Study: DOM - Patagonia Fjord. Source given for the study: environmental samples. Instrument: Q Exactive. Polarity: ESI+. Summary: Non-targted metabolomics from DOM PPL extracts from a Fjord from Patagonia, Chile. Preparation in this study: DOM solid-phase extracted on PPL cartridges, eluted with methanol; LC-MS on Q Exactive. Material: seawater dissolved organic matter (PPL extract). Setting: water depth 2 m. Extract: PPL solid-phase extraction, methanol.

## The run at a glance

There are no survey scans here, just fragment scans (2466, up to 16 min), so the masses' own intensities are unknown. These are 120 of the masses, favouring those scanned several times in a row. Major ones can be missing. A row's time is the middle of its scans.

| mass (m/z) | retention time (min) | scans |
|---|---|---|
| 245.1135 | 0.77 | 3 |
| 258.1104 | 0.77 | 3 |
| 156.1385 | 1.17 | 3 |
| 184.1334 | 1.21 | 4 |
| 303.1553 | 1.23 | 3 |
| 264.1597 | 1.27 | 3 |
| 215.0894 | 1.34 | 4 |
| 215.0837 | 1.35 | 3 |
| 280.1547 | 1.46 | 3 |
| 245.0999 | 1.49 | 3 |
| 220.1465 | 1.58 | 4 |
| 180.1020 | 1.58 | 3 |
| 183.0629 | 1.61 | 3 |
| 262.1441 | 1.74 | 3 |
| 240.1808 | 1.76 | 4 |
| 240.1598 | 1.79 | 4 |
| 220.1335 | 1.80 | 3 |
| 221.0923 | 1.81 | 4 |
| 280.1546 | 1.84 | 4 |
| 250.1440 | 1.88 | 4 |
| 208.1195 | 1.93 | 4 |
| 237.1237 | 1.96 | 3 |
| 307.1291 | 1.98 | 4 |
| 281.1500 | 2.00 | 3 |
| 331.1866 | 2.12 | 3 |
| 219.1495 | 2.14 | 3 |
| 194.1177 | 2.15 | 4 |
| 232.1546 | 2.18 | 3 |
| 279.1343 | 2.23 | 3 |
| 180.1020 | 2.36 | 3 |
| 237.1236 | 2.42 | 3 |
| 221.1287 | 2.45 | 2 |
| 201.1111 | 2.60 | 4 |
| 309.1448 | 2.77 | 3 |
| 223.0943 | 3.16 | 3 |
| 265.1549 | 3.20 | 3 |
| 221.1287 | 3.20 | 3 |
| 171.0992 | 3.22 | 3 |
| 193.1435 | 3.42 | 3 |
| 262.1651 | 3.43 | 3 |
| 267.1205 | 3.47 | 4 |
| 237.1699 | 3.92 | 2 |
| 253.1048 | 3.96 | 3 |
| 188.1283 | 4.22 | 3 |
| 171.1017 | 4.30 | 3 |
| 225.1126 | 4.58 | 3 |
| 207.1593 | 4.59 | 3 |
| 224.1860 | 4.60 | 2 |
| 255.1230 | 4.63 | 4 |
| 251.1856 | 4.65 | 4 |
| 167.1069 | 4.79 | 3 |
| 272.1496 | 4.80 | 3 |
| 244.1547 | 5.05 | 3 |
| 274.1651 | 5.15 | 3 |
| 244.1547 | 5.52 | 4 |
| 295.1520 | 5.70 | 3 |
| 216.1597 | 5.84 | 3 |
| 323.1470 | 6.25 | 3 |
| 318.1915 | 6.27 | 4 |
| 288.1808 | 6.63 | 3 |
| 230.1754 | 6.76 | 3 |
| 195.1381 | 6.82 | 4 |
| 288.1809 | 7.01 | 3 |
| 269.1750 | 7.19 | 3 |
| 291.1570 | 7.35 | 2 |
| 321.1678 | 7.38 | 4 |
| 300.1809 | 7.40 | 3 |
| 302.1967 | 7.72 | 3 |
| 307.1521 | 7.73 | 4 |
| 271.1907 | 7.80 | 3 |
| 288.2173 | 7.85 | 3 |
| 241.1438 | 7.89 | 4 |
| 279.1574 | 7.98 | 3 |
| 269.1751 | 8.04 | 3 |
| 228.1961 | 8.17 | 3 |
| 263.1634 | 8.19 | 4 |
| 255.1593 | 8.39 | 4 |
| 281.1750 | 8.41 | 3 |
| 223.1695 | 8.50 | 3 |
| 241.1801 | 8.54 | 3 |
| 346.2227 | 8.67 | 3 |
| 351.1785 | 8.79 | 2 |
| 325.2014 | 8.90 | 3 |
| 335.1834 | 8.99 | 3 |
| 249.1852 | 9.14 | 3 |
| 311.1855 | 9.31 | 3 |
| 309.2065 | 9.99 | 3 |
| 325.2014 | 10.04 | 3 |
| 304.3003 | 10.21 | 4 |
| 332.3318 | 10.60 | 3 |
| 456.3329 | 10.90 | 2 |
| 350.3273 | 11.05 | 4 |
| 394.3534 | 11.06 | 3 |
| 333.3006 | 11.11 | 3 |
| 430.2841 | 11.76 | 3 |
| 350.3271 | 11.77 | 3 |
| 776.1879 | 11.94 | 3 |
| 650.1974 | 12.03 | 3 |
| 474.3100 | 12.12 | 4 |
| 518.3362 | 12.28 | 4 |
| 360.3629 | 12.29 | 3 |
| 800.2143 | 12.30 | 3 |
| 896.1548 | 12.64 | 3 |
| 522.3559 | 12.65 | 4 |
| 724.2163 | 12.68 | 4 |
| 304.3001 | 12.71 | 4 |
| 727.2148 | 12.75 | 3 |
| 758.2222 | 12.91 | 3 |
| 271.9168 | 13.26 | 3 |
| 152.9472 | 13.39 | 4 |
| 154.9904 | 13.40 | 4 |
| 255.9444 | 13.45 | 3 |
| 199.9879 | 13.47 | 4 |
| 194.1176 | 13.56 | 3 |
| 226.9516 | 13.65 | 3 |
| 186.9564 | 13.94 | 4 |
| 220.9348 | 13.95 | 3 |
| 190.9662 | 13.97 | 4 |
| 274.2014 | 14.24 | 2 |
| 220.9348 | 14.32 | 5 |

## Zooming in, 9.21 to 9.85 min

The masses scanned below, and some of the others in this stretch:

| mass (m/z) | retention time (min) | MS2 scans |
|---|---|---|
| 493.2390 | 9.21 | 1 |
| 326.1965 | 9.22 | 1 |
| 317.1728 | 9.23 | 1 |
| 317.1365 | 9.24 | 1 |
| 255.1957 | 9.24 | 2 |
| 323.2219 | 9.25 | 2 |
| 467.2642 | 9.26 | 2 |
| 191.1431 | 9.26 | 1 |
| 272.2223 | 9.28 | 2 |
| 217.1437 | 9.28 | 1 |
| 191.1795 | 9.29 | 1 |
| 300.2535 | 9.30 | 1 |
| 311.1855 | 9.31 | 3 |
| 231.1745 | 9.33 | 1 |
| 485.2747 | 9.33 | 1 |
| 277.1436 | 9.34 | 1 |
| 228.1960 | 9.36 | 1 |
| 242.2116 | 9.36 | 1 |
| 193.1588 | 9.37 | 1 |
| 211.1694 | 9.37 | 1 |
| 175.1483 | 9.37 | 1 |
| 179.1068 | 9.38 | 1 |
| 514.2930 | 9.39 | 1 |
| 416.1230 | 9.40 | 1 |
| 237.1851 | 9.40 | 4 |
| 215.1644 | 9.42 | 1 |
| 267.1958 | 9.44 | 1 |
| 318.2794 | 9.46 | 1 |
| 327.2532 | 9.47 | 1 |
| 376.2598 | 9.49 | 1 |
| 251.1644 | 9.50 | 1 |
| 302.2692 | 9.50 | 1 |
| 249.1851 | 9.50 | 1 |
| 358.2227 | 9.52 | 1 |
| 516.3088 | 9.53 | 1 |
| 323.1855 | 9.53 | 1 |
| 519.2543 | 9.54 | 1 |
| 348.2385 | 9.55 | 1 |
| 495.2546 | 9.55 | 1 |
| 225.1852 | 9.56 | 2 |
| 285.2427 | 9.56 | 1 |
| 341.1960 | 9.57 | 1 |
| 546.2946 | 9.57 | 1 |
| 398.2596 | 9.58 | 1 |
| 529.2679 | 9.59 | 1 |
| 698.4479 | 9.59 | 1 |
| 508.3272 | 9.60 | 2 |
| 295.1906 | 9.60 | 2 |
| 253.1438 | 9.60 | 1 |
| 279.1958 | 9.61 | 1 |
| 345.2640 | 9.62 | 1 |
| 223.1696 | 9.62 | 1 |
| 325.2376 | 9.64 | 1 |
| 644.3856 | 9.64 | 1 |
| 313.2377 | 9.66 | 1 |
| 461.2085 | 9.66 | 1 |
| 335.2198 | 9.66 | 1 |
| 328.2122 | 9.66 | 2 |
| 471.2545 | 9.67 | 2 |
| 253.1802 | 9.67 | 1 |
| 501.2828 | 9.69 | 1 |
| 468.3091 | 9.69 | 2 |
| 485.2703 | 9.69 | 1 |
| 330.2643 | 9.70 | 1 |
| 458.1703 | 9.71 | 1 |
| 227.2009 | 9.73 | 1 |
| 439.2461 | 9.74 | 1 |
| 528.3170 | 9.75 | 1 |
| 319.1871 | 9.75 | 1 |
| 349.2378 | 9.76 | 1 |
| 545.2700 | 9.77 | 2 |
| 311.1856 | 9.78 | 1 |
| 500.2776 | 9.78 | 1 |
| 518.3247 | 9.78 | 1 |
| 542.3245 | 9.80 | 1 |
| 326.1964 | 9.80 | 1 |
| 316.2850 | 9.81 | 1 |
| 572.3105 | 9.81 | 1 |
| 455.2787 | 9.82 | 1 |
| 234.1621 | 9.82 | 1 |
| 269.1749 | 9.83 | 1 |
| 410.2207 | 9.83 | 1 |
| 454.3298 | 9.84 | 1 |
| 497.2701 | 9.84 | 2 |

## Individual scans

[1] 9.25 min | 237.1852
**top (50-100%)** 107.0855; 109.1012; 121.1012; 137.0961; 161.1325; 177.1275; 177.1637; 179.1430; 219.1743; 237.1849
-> The ion is C15H25O2+. Estimated probability 1.00.
Peak formulas, by exact mass: m/z 107.0855 C8H11+ (loss of C7H14O2) | m/z 109.1012 C8H13+ (loss of C7H12O2) | m/z 137.0961 C9H13O+ (loss of C6H12O) | m/z 161.1325 C12H17+ (loss of C3H8O2) | m/z 177.1275 C12H17O+ (loss of C3H8O) | m/z 177.1637 C13H21+ (loss of C2H4O2) | m/z 179.1430 C12H19O+ (loss of C3H6O) | m/z 219.1743 C15H23O+ (loss of H2O) | m/z 237.1849 C15H25O2+ precursor

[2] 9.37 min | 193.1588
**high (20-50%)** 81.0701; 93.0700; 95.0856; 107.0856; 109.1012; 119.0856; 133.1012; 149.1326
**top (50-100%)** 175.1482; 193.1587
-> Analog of b-Caryophyllene oxide (C=C1CCC2OC2(C)CCC2C1CC2(C)C); mass difference -28.0313, -C2H4. So [M+H]+ of C13H20O. Treat the relationship as a lead only.
Peak formulas, by exact mass: m/z 81.0701 C6H9+ (loss of C7H12O) | m/z 93.0700 C7H9+ (loss of C6H12O) | m/z 95.0856 C7H11+ (loss of C6H10O) | m/z 107.0856 C8H11+ (loss of C5H10O) | m/z 109.1012 C8H13+ (loss of C5H8O) | m/z 119.0856 C9H11+ (loss of C4H10O) | m/z 133.1012 C10H13+ (loss of C3H8O) | m/z 149.1326 C11H17+ (loss of C2H4O) | m/z 175.1482 C13H19+ (loss of H2O) | m/z 193.1587 C13H21O+ precursor

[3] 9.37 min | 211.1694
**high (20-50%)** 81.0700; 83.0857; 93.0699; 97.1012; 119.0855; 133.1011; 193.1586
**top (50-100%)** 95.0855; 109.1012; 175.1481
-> Likely the lipid FA 13:1;O (C13H24O3, [M+H-H2O]+). Estimated probability 0.72.
Peak formulas, by exact mass: m/z 81.0700 C6H9+ (loss of C7H14O2) | m/z 83.0857 C6H11+ (loss of C7H12O2) | m/z 93.0699 C7H9+ (loss of C6H14O2) | m/z 95.0855 C7H11+ (loss of C6H12O2) | m/z 97.1012 C7H13+ (loss of C6H10O2) | m/z 109.1012 C8H13+ (loss of C5H10O2) | m/z 133.1011 C10H13+ | m/z 175.1481 C13H19+ (loss of 2 H2O) | m/z 193.1586 C13H21O+ (loss of H2O)

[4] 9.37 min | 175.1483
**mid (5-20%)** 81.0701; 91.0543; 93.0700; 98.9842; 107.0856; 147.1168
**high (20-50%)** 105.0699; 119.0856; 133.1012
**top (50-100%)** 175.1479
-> Appears at about the same time as scan 2, and together they fit one molecule, C13H20O, as [M+H]+ there and [M+H-H2O]+ here. So this ion is probably C13H19+.
Peak formulas, by exact mass: m/z 81.0701 C6H9+ (loss of C7H10) | m/z 91.0543 C7H7+ (loss of C6H12) | m/z 93.0700 C7H9+ (loss of C6H10) | m/z 105.0699 C8H9+ (loss of C5H10) | m/z 107.0856 C8H11+ (loss of C5H8) | m/z 119.0856 C9H11+ (loss of C4H8) | m/z 133.1012 C10H13+ (loss of C3H6) | m/z 147.1168 C11H15+ (loss of C2H4) | m/z 175.1479 C13H19+ precursor

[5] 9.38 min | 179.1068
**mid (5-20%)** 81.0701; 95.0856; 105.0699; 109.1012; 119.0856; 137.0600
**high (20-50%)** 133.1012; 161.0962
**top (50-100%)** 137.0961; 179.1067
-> The ion is C11H15O2+. Estimated probability 1.00.
Peak formulas, by exact mass: m/z 81.0701 C6H9+ (loss of C5H6O2) | m/z 95.0856 C7H11+ (loss of C4H4O2) | m/z 105.0699 C8H9+ (loss of C3H6O2) | m/z 109.1012 C8H13+ (loss of C3H2O2) | m/z 119.0856 C9H11+ (loss of C2H4O2) | m/z 133.1012 C10H13+ (loss of CH2O2) | m/z 137.0600 C8H9O2+ (loss of C3H6) | m/z 137.0961 C9H13O+ (loss of C2H2O) | m/z 161.0962 C11H13O+ (loss of H2O) | m/z 179.1067 C11H15O2+ precursor

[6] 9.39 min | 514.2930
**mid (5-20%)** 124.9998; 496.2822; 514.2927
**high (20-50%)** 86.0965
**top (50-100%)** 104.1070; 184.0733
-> Lipid: LPC 18:5 (C26H44NO7P, [M+H]+).
Peak formulas, by exact mass: m/z 86.0965 C5H12N+ | m/z 104.1070 C5H14NO+ | m/z 124.9998 C2H6O4P+ | m/z 184.0733 C5H15NO4P+ | m/z 496.2822 C26H43NO6P+ (loss of H2O) | m/z 514.2927 C26H45NO7P+ precursor

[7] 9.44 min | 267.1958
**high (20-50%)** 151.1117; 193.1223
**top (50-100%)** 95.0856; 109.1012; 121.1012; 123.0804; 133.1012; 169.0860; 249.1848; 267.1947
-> The ion is C16H27O3+. Estimated probability 1.00.
Peak formulas, by exact mass: m/z 95.0856 C7H11+ (loss of C9H16O3) | m/z 109.1012 C8H13+ (loss of C8H14O3) | m/z 133.1012 C10H13+ (loss of C6H14O3) | m/z 151.1117 C10H15O+ (loss of C6H12O2) | m/z 169.0860 C9H13O3+ (loss of C7H14) | m/z 193.1223 C12H17O2+ (loss of C4H10O) | m/z 249.1848 C16H25O2+ (loss of H2O) | m/z 267.1947 C16H27O3+ precursor

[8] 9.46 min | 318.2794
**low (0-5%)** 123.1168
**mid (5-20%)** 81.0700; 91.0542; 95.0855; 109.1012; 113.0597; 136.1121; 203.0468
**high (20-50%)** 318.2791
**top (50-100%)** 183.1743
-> The ion is C21H36NO+. Estimated probability 0.97.
Peak formulas, by exact mass: m/z 81.0700 C6H9+ | m/z 91.0542 C7H7+ | m/z 95.0855 C7H11+ | m/z 109.1012 C8H13+ | m/z 123.1168 C9H15+ (loss of C12H21NO) | m/z 136.1121 C9H14N+ (loss of C12H22O) | m/z 183.1743 C12H23O+ (loss of C9H13N) | m/z 318.2791 C21H36NO+ precursor

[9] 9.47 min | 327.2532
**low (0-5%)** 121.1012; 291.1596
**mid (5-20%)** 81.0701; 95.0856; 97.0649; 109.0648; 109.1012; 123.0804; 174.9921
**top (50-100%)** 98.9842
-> The ion is C19H35O4+. Much of the strong signal is not assigned to this ion.

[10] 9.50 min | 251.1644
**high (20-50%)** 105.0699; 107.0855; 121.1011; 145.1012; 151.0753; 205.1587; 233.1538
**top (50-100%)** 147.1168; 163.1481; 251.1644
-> C15H23O3+; most likely C15H22O3 as [M+H]+. No structure assigned. Estimated probability 0.88.
Peak formulas, by exact mass: m/z 105.0699 C8H9+ (loss of C7H14O3) | m/z 107.0855 C8H11+ (loss of C7H12O3) | m/z 145.1012 C11H13+ (loss of C4H10O3) | m/z 147.1168 C11H15+ (loss of C4H8O3) | m/z 151.0753 C9H11O2+ (loss of C6H12O) | m/z 163.1481 C12H19+ (loss of C3H4O3) | m/z 205.1587 C14H21O+ (loss of CH2O2) | m/z 233.1538 C15H21O2+ (loss of H2O) | m/z 251.1644 C15H23O3+ precursor

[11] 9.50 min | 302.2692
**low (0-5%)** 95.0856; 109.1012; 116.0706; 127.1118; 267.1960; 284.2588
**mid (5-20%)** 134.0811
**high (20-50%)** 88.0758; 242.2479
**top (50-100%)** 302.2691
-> The ion is C17H36NO3+. Estimated probability 0.96.
Peak formulas, by exact mass: m/z 88.0758 C4H10NO+ | m/z 95.0856 C7H11+ | m/z 109.1012 C8H13+ | m/z 116.0706 C5H10NO2+ (loss of C12H26O) | m/z 127.1118 C8H15O+ (loss of C9H21NO2) | m/z 134.0811 C5H12NO3+ (loss of C12H24) | m/z 242.2479 C15H32NO+ (loss of C2H4O2) | m/z 284.2588 C17H34NO2+ (loss of H2O) | m/z 302.2691 C17H36NO3+ precursor

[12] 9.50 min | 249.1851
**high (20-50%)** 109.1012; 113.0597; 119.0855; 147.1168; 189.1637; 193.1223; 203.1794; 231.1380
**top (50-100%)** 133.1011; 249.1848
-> The ion is C16H25O2+. Estimated probability 1.00.
Peak formulas, by exact mass: m/z 109.1012 C8H13+ (loss of C8H12O2) | m/z 113.0597 C6H9O2+ (loss of C10H16) | m/z 119.0855 C9H11+ (loss of C7H14O2) | m/z 133.1011 C10H13+ (loss of C6H12O2) | m/z 147.1168 C11H15+ (loss of C5H10O2) | m/z 189.1637 C14H21+ (loss of C2H4O2) | m/z 193.1223 C12H17O2+ (loss of C4H8) | m/z 203.1794 C15H23+ (loss of CH2O2) | m/z 249.1848 C16H25O2+ precursor

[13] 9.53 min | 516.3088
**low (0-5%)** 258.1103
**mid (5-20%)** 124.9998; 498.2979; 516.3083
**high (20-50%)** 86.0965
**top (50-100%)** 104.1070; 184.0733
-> Level 3: LPC 18:4 | C26H46NO7P | [M+H]+.
Peak formulas, by exact mass: m/z 86.0965 C5H12N+ | m/z 104.1070 C5H14NO+ | m/z 124.9998 C2H6O4P+ | m/z 184.0733 C5H15NO4P+ | m/z 498.2979 C26H45NO6P+ (loss of H2O) | m/z 516.3083 C26H47NO7P+ precursor

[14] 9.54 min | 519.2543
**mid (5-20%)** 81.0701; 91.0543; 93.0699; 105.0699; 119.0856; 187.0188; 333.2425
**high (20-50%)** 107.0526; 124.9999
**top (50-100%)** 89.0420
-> Ion formula probably C25H44O7PS+. Estimated probability 0.70.
Peak formulas, by exact mass: m/z 81.0701 C6H9+ | m/z 89.0420 C4H9S+ | m/z 91.0543 C7H7+ | m/z 93.0699 C7H9+ | m/z 105.0699 C8H9+ | m/z 107.0526 C4H11OS+ | m/z 119.0856 C9H11+ | m/z 124.9999 C2H6O4P+ | m/z 333.2425 C21H33O3+ (loss of C4H11O4PS)

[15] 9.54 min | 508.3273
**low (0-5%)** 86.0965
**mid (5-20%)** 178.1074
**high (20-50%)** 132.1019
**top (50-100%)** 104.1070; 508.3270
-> [M+H]+ of C28H45NO7; probably CCC=CCC=CCC=CCC=CCC=CCC(=O)OCC(O)COC(OCC[N+](C)(C)C)C(=O)[O-] or a near isomer. Estimated probability 0.71.
Peak formulas, by exact mass: m/z 86.0965 C5H12N+ | m/z 104.1070 C5H14NO+ | m/z 132.1019 C6H14NO2+ | m/z 178.1074 C7H16NO4+ | m/z 508.3270 C28H46NO7+ precursor

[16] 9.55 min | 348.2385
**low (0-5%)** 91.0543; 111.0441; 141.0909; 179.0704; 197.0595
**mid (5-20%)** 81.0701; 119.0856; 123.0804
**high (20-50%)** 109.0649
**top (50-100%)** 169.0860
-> Ion formula probably C17H34NO6+. Estimated probability 0.84.
Peak formulas, by exact mass: m/z 81.0701 C6H9+ | m/z 109.0649 C7H9O+ | m/z 119.0856 C9H11+ | m/z 141.0909 C8H13O2+ | m/z 169.0860 C9H13O3+

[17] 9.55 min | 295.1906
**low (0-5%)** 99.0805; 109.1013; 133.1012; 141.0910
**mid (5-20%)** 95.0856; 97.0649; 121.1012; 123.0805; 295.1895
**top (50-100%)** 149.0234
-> The ion is C17H27O4+. A better scan would help confirm this. Estimated probability 0.97.
Peak formulas, by exact mass: m/z 95.0856 C7H11+ | m/z 97.0649 C6H9O+ (loss of C11H18O3) | m/z 99.0805 C6H11O+ (loss of C11H16O3) | m/z 109.1013 C8H13+ (loss of C9H14O4) | m/z 141.0910 C8H13O2+ (loss of C9H14O2) | m/z 149.0234 C8H5O3+ | m/z 295.1895 C17H27O4+ precursor

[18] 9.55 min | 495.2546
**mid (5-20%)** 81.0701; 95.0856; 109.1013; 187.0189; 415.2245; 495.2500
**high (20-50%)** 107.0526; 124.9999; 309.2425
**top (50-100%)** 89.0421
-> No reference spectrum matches. Candidate ion formulas, none certain: C28H40NaO4S+ 0.18. Low-mass fragments fit 109.1013 C8H13+, 95.0856 C7H11+, 81.0701 C6H9+.

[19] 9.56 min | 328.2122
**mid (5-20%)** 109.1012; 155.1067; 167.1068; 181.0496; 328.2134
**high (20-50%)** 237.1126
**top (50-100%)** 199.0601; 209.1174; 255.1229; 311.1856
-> C17H30NO5+; most likely C17H26O5 as [M+NH4]+. No structure assigned. Estimated probability 0.92.
Peak formulas, by exact mass: m/z 109.1012 C8H13+ | m/z 155.1067 C9H15O2+ (loss of C8H15NO3) | m/z 167.1068 C10H15O2+ (loss of C7H15NO3) | m/z 199.0601 C9H11O5+ (loss of C8H19N) | m/z 209.1174 C12H17O3+ (loss of C5H13NO2) | m/z 255.1229 C13H19O5+ (loss of C4H11N) | m/z 311.1856 C17H27O5+ (loss of NH3) | m/z 328.2134 C17H30NO5+ precursor

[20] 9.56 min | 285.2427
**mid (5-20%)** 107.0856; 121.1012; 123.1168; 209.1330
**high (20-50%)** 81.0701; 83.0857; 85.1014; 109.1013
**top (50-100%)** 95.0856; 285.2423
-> The ion is C17H33O3+. Estimated probability 1.00.
Peak formulas, by exact mass: m/z 81.0701 C6H9+ | m/z 83.0857 C6H11+ | m/z 85.1014 C6H13+ | m/z 95.0856 C7H11+ (loss of C10H22O3) | m/z 107.0856 C8H11+ | m/z 109.1013 C8H13+ (loss of C9H20O3) | m/z 123.1168 C9H15+ (loss of C8H18O3) | m/z 285.2423 C17H33O3+ precursor

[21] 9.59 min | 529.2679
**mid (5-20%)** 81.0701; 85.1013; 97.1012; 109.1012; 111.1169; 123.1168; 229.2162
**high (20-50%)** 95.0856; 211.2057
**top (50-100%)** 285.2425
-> Likely the lipid SQMG 14:0 (C23H44O11S, [M+H]+). Estimated probability 0.83.
Peak formulas, by exact mass: m/z 81.0701 C6H9+ | m/z 85.1013 C6H13+ | m/z 95.0856 C7H11+ | m/z 97.1012 C7H13+ | m/z 109.1012 C8H13+ | m/z 111.1169 C8H15+ | m/z 123.1168 C9H15+ | m/z 211.2057 C14H27O+ | m/z 229.2162 C14H29O2+ | m/z 285.2425 C17H33O3+

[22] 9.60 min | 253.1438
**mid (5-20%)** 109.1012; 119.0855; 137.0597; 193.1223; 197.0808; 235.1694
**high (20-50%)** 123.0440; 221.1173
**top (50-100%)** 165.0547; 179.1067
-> C14H21O4+; most likely C14H20O4 as [M+H]+. No structure assigned. Estimated probability 0.96.
Peak formulas, by exact mass: m/z 109.1012 C8H13+ (loss of C6H8O4) | m/z 119.0855 C9H11+ (loss of C5H10O4) | m/z 123.0440 C7H7O2+ (loss of C7H14O2) | m/z 137.0597 C8H9O2+ (loss of C6H12O2) | m/z 165.0547 C9H9O3+ (loss of C5H12O) | m/z 179.1067 C11H15O2+ (loss of C3H6O2) | m/z 193.1223 C12H17O2+ (loss of C2H4O2) | m/z 197.0808 C10H13O4+ (loss of C4H8) | m/z 221.1173 C13H17O3+ (loss of CH4O)

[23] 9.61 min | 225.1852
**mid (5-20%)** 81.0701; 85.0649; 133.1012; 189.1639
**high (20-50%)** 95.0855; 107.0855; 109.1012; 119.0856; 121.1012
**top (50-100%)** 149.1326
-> C14H25O2+; most likely C14H24O2 as [M+H]+. No structure assigned. Estimated probability 0.74.
Peak formulas, by exact mass: m/z 81.0701 C6H9+ (loss of C8H16O2) | m/z 85.0649 C5H9O+ (loss of C9H16O) | m/z 95.0855 C7H11+ (loss of C7H14O2) | m/z 107.0855 C8H11+ (loss of C6H14O2) | m/z 109.1012 C8H13+ (loss of C6H12O2) | m/z 119.0856 C9H11+ | m/z 149.1326 C11H17+ (loss of C3H8O2) | m/z 189.1639 C14H21+ (loss of 2 H2O)

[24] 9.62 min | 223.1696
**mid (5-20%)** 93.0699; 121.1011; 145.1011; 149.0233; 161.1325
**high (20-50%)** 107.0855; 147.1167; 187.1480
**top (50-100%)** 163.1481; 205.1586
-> The ion is C14H23O2+. Estimated probability 1.00.
Peak formulas, by exact mass: m/z 93.0699 C7H9+ (loss of C7H14O2) | m/z 107.0855 C8H11+ (loss of C6H12O2) | m/z 145.1011 C11H13+ | m/z 147.1167 C11H15+ (loss of C3H8O2) | m/z 161.1325 C12H17+ (loss of C2H6O2) | m/z 163.1481 C12H19+ (loss of C2H4O2) | m/z 187.1480 C14H19+ (loss of 2 H2O) | m/z 205.1586 C14H21O+ (loss of H2O)

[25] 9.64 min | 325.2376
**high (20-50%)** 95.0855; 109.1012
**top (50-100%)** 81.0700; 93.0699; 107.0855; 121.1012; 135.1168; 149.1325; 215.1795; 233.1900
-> Likely the lipid MG 16:3 (C19H32O4, [M+H]+). Estimated probability 0.88.
Peak formulas, by exact mass: m/z 81.0700 C6H9+ | m/z 93.0699 C7H9+ | m/z 95.0855 C7H11+ | m/z 107.0855 C8H11+ | m/z 109.1012 C8H13+ | m/z 135.1168 C10H15+ (loss of C9H18O4) | m/z 149.1325 C11H17+ (loss of C8H16O4) | m/z 215.1795 C16H23+ | m/z 233.1900 C16H25O+ (loss of C3H8O3)

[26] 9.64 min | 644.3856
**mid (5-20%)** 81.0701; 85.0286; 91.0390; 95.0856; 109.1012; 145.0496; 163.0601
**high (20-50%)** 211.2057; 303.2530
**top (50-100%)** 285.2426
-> Ion formula probably C29H58NO14+.
Peak formulas, by exact mass: m/z 81.0701 C6H9+ | m/z 85.0286 C4H5O2+ | m/z 91.0390 C3H7O3+ | m/z 95.0856 C7H11+ | m/z 109.1012 C8H13+ | m/z 145.0496 C6H9O4+ | m/z 163.0601 C6H11O5+ | m/z 211.2057 C14H27O+ | m/z 285.2426 C17H33O3+ | m/z 303.2530 C17H35O4+

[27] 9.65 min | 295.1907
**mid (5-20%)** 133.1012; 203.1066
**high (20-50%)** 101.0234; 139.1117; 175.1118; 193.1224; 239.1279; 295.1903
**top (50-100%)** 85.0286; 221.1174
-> C17H27O4+; most likely C17H26O4 as [M+H]+. No structure assigned. Estimated probability 0.86.
Peak formulas, by exact mass: m/z 85.0286 C4H5O2+ | m/z 101.0234 C4H5O3+ (loss of C13H22O) | m/z 133.1012 C10H13+ (loss of C7H14O4) | m/z 139.1117 C9H15O+ (loss of C8H12O3) | m/z 175.1118 C12H15O+ (loss of C5H12O3) | m/z 193.1224 C12H17O2+ (loss of C5H10O2) | m/z 221.1174 C13H17O3+ (loss of C4H10O) | m/z 239.1279 C13H19O4+ (loss of C4H8) | m/z 295.1903 C17H27O4+ precursor

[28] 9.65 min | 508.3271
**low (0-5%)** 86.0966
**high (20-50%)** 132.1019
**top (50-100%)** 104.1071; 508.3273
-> [M+H]+ of C28H45NO7; probably CCC=CCC=CCC=CCC=CCC=CCC(=O)OCC(O)COC(OCC[N+](C)(C)C)C(=O)[O-] or a near isomer. Estimated probability 0.71.
Peak formulas, by exact mass: m/z 86.0966 C5H12N+ | m/z 104.1071 C5H14NO+ | m/z 132.1019 C6H14NO2+ | m/z 508.3273 C28H46NO7+ precursor

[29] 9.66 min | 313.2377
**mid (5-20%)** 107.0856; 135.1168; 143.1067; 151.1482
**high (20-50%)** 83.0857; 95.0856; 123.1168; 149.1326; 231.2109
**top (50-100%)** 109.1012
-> The ion is C18H33O4+. Estimated probability 1.00.
Peak formulas, by exact mass: m/z 83.0857 C6H11+ | m/z 95.0856 C7H11+ | m/z 107.0856 C8H11+ | m/z 109.1012 C8H13+ | m/z 123.1168 C9H15+ (loss of C9H18O4) | m/z 135.1168 C10H15+ (loss of C8H18O4) | m/z 143.1067 C8H15O2+ (loss of C10H18O2) | m/z 149.1326 C11H17+ (loss of C7H16O4) | m/z 151.1482 C11H19+ (loss of C7H14O4) | m/z 231.2109 C17H27+

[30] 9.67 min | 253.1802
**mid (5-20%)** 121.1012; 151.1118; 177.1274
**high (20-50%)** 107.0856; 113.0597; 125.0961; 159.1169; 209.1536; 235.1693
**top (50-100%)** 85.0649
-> C15H25O3+; most likely C15H24O3 as [M+H]+. No structure assigned. Estimated probability 0.85.
Peak formulas, by exact mass: m/z 85.0649 C5H9O+ (loss of C10H16O2) | m/z 107.0856 C8H11+ (loss of C7H14O3) | m/z 113.0597 C6H9O2+ (loss of C9H16O) | m/z 125.0961 C8H13O+ (loss of C7H12O2) | m/z 151.1118 C10H15O+ (loss of C5H10O2) | m/z 159.1169 C12H15+ | m/z 177.1274 C12H17O+ (loss of C3H8O2) | m/z 209.1536 C13H21O2+ (loss of C2H4O) | m/z 235.1693 C15H23O2+ (loss of H2O)

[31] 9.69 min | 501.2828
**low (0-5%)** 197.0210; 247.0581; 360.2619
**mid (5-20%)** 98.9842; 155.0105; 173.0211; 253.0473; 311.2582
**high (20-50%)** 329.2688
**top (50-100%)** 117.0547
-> Tentatively the lipid LPG 16:0;O (C22H45O10P, [M+H]+). Estimated probability 0.63.
Peak formulas, by exact mass: m/z 98.9842 H4O4P+ | m/z 117.0547 C5H9O3+ | m/z 155.0105 C3H8O5P+ | m/z 173.0211 C3H10O6P+ | m/z 197.0210 C5H10O6P+ | m/z 253.0473 C8H14O7P+ | m/z 311.2582 C19H35O3+ | m/z 329.2688 C19H37O4+ (loss of C3H9O6P)

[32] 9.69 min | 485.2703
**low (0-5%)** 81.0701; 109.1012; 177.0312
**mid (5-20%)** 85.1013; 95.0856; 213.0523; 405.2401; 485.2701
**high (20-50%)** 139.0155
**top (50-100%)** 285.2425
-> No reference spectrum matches. Formula: undetermined. Low-mass fragments fit 95.0856 C7H11+, 85.1013 C6H13+.

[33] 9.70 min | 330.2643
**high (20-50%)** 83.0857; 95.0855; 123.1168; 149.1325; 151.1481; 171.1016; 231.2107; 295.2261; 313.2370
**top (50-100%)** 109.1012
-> C18H36NO4+; most likely C18H32O4 as [M+NH4]+. No structure assigned. Estimated probability 0.98.
Peak formulas, by exact mass: m/z 83.0857 C6H11+ | m/z 95.0855 C7H11+ | m/z 109.1012 C8H13+ | m/z 123.1168 C9H15+ | m/z 149.1325 C11H17+ | m/z 151.1481 C11H19+ (loss of C7H17NO4) | m/z 171.1016 C9H15O3+ (loss of C9H21NO) | m/z 231.2107 C17H27+ | m/z 295.2261 C18H31O3+ (loss of H2O + NH3) | m/z 313.2370 C18H33O4+ (loss of NH3)

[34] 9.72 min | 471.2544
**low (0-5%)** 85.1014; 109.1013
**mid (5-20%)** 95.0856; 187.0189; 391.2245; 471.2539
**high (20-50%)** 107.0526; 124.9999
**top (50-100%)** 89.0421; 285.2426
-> Ion formula probably C21H44O7PS+. Estimated probability 0.54.
Peak formulas, by exact mass: m/z 89.0421 C4H9S+ | m/z 95.0856 C7H11+ | m/z 107.0526 C4H11OS+ | m/z 124.9999 C2H6O4P+ | m/z 187.0189 C4H12O4PS+ | m/z 285.2426 C17H33O3+ (loss of C4H11O4PS) | m/z 391.2245 C19H36O6P+ | m/z 471.2539 C21H44O7PS+ precursor

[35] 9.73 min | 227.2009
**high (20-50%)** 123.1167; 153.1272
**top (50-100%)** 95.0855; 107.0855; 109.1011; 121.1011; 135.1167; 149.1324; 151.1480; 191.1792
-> The ion is C14H27O2+. Estimated probability 1.00.
Peak formulas, by exact mass: m/z 95.0855 C7H11+ (loss of C7H16O2) | m/z 107.0855 C8H11+ | m/z 109.1011 C8H13+ (loss of C6H14O2) | m/z 123.1167 C9H15+ (loss of C5H12O2) | m/z 149.1324 C11H17+ | m/z 151.1480 C11H19+ (loss of C3H8O2) | m/z 153.1272 C10H17O+ (loss of C4H10O) | m/z 191.1792 C14H23+ (loss of 2 H2O)

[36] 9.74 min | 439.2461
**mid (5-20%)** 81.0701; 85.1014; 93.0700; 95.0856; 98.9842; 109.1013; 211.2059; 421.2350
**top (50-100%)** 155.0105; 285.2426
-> The ion is C20H40O8P+. Estimated probability 0.97.
Peak formulas, by exact mass: m/z 81.0701 C6H9+ | m/z 85.1014 C6H13+ | m/z 93.0700 C7H9+ | m/z 95.0856 C7H11+ | m/z 98.9842 H4O4P+ | m/z 109.1013 C8H13+ | m/z 155.0105 C3H8O5P+ | m/z 211.2059 C14H27O+ | m/z 285.2426 C17H33O3+ (loss of C3H7O5P) | m/z 421.2350 C20H38O7P+ (loss of H2O)

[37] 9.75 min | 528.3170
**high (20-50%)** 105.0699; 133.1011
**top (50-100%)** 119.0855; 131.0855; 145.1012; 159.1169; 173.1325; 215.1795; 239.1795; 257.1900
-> Ion formula probably C27H46NO9+. Estimated probability 0.60.
Peak formulas, by exact mass: m/z 105.0699 C8H9+ | m/z 119.0855 C9H11+ | m/z 131.0855 C10H11+ | m/z 133.1011 C10H13+ | m/z 145.1012 C11H13+ | m/z 159.1169 C12H15+ | m/z 173.1325 C13H17+ | m/z 215.1795 C16H23+ | m/z 239.1795 C18H23+ | m/z 257.1900 C18H25O+

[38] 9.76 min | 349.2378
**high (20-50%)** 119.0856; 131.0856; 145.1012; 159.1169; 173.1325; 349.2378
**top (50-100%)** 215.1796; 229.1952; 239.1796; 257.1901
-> The ion is C21H33O4+. Estimated probability 1.00.
Peak formulas, by exact mass: m/z 119.0856 C9H11+ | m/z 131.0856 C10H11+ | m/z 145.1012 C11H13+ | m/z 159.1169 C12H15+ (loss of C9H18O4) | m/z 173.1325 C13H17+ (loss of C8H16O4) | m/z 215.1796 C16H23+ (loss of C5H10O4) | m/z 229.1952 C17H25+ (loss of C4H8O4) | m/z 239.1796 C18H23+ | m/z 257.1901 C18H25O+ (loss of C3H8O3) | m/z 349.2378 C21H33O4+ precursor

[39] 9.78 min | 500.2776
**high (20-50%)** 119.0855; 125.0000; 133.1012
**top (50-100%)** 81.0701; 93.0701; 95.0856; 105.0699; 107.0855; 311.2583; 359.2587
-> Level 3: LPE 20:5 | C25H42NO7P | [M+H]+.
Peak formulas, by exact mass: m/z 81.0701 C6H9+ | m/z 93.0701 C7H9+ | m/z 95.0856 C7H11+ | m/z 105.0699 C8H9+ | m/z 107.0855 C8H11+ | m/z 119.0855 C9H11+ | m/z 133.1012 C10H13+ | m/z 311.2583 C19H35O3+ (loss of C6H8NO4P) | m/z 359.2587 C23H35O3+ (loss of C2H8NO4P)

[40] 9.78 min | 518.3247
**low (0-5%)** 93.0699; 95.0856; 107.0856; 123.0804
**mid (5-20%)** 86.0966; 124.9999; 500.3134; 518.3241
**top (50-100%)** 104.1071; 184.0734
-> Fragments are those of a lysophosphatidylcholine. Mass fits LPC 18:3, C26H48NO7P, as [M+H]+.
Peak formulas, by exact mass: m/z 86.0966 C5H12N+ | m/z 104.1071 C5H14NO+ | m/z 124.9999 C2H6O4P+ | m/z 184.0734 C5H15NO4P+ | m/z 500.3134 C26H47NO6P+ (loss of H2O) | m/z 518.3241 C26H49NO7P+ precursor

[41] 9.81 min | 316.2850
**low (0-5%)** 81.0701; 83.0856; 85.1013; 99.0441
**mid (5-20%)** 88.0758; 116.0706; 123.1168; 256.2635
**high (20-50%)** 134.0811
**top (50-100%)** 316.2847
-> The ion is C18H38NO3+. Estimated probability 0.98.
Peak formulas, by exact mass: m/z 81.0701 C6H9+ | m/z 83.0856 C6H11+ | m/z 85.1013 C6H13+ | m/z 88.0758 C4H10NO+ | m/z 99.0441 C5H7O2+ | m/z 116.0706 C5H10NO2+ | m/z 123.1168 C9H15+ | m/z 134.0811 C5H12NO3+ (loss of C13H26) | m/z 256.2635 C16H34NO+ (loss of C2H4O2) | m/z 316.2847 C18H38NO3+ precursor

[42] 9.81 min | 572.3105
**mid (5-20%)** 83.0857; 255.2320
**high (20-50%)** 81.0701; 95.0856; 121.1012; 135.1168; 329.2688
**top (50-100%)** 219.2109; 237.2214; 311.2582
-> Likely the lipid SQMG 16:1 (C25H46O11S, [M+NH4]+). Estimated probability 0.79.
Peak formulas, by exact mass: m/z 81.0701 C6H9+ | m/z 83.0857 C6H11+ | m/z 95.0856 C7H11+ | m/z 135.1168 C10H15+ | m/z 219.2109 C16H27+ | m/z 237.2214 C16H29O+ | m/z 255.2320 C16H31O2+ | m/z 311.2582 C19H35O3+ | m/z 329.2688 C19H37O4+

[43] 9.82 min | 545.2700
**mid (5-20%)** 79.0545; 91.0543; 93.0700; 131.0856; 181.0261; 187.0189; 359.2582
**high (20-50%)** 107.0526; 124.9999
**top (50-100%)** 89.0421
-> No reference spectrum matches. Candidate ion formulas, none certain: C27H46O7PS+ 0.13. Low-mass fragments fit 131.0856 C10H11+, 93.0700 C7H9+, 91.0543 C7H7+, 79.0545 C6H7+.

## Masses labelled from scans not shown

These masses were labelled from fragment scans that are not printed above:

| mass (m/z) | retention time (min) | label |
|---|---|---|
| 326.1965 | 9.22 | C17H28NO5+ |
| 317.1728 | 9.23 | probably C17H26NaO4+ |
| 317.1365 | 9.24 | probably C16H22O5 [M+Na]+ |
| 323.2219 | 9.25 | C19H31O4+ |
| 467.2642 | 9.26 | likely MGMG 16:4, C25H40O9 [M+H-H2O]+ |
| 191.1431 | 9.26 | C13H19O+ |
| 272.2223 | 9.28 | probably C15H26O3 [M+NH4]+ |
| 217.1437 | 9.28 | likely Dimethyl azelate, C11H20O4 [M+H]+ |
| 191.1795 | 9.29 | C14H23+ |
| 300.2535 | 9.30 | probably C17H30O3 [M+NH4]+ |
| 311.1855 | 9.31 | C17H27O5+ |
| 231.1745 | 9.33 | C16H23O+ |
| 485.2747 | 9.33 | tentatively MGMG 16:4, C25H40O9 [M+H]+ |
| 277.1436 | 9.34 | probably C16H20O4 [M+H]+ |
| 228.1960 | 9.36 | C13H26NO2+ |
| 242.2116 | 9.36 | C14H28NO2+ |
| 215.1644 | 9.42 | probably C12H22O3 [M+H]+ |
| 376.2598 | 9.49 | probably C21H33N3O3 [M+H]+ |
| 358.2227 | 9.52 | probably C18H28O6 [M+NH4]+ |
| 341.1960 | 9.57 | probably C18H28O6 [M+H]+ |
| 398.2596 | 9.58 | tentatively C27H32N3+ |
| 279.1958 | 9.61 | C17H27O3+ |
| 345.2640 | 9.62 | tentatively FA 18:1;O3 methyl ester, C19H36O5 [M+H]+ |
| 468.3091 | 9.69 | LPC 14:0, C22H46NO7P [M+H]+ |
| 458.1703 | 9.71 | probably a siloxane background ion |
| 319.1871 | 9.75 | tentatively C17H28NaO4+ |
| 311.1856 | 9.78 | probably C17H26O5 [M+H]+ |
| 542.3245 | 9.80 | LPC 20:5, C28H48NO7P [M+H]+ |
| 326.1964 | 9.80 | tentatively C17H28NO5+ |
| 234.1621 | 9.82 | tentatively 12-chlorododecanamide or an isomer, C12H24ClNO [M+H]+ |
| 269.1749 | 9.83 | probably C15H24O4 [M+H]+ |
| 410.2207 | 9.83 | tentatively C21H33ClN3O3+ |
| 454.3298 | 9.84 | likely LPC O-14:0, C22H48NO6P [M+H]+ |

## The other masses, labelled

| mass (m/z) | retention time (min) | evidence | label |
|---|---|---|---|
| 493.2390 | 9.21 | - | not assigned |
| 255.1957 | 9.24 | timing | probably [M+H]+ of the molecule that gives 272.2223 (C15H26O3) |
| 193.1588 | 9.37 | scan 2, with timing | probably [M+H-2H2O]+ of the molecule that gives 211.1694 (likely FA 13:1;O) |
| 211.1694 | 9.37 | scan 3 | likely FA 13:1;O, C13H24O3 [M+H-H2O]+ |
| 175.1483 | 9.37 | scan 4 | C13H19+ |
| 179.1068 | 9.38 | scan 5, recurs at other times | C11H15O2+ (perhaps background, or a peak's tail) |
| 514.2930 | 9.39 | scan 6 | LPC 18:5, C26H44NO7P [M+H]+ |
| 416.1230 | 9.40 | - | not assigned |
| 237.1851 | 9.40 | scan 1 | C15H25O2+ |
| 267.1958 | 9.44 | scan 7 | C16H27O3+ |
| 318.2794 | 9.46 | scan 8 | C21H36NO+ |
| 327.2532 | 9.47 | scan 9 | probably C19H35O4+ (the spectrum may be mixed) |
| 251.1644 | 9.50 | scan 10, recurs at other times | probably C15H22O3 [M+H]+ (perhaps background, or a peak's tail) |
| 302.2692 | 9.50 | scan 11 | C17H36NO3+ |
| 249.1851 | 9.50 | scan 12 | C16H25O2+ |
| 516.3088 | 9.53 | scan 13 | LPC 18:4, C26H46NO7P [M+H]+ |
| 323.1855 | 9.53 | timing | probably [M+H-H2O]+ of the molecule that gives 358.2227 (C18H28O6) |
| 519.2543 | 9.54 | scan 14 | tentatively C25H44O7PS+ |
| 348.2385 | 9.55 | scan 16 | tentatively C17H34NO6+ |
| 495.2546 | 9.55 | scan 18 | not assigned |
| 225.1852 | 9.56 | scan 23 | probably C14H24O2 [M+H]+ |
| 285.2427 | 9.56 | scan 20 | C17H33O3+ |
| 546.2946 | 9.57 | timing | probably [M+NH4]+ of the molecule that gives 529.2679 (likely SQMG 14:0) |
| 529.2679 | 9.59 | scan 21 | likely SQMG 14:0, C23H44O11S [M+H]+ |
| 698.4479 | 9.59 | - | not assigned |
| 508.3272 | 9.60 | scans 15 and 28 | likely CCC=CCC=CCC=CCC=CCC=CCC(=O)OCC(O)COC(OCC[N+](C)(C)C)C(=O)[O-] or an isomer, C28H45NO7 [M+H]+ |
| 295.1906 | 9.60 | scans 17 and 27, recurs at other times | probably C17H26O4 [M+H]+ (perhaps background, or a peak's tail) |
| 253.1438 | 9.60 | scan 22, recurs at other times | probably C14H20O4 [M+H]+ (perhaps background, or a peak's tail) |
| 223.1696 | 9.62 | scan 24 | C14H23O2+ |
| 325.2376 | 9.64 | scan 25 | likely MG 16:3, C19H32O4 [M+H]+ |
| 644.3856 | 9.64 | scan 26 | tentatively C29H58NO14+ |
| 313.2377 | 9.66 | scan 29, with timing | probably [M+H]+ of the molecule that gives 330.2643 (C18H32O4) |
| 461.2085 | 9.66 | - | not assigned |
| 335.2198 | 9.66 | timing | probably [M+Na]+ of the molecule that gives 330.2643 (C18H32O4) |
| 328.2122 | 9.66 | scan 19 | probably C17H26O5 [M+NH4]+ |
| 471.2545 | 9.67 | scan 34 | tentatively C21H44O7PS+ |
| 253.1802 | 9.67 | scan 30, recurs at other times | probably C15H24O3 [M+H]+ (perhaps background, or a peak's tail) |
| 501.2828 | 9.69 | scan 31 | tentatively LPG 16:0;O, C22H45O10P [M+H]+ |
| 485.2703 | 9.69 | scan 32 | not assigned |
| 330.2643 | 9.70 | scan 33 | probably C18H32O4 [M+NH4]+ |
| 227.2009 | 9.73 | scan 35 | C14H27O2+ |
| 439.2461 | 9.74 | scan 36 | C20H40O8P+ |
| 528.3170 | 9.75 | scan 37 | tentatively C27H46NO9+ |
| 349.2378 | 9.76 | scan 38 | C21H33O4+ |
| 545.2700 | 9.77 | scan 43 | not assigned |
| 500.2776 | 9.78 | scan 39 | LPE 20:5, C25H42NO7P [M+H]+ |
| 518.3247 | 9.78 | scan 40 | LPC 18:3, C26H48NO7P [M+H]+ |
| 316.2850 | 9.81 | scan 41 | C18H38NO3+ |
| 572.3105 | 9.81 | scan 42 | likely SQMG 16:1, C25H46O11S [M+NH4]+ |
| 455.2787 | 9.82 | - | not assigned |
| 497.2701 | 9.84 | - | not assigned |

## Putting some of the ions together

- At 9.28 min, 2 masses probably come from one molecule, C15H26O3: 272.2223 [M+NH4]+ and 255.1957 [M+H]+.
- At 9.37 min, 2 masses probably come from one molecule, likely FA 13:1;O (C13H24O3): 211.1694 [M+H-H2O]+ and 193.1588 [M+H-2H2O]+.
- At 9.52 min, 2 masses probably come from one molecule, C18H28O6: 358.2227 [M+NH4]+ and 323.1855 [M+H-H2O]+.
- At 9.59 min, 2 masses probably come from one molecule, likely SQMG 14:0 (C23H44O11S): 529.2679 [M+H]+ and 546.2946 [M+NH4]+.
- At 9.70 min, 3 masses probably come from one molecule, C18H32O4: 330.2643 [M+NH4]+, 313.2377 [M+H]+ and 335.2198 [M+Na]+.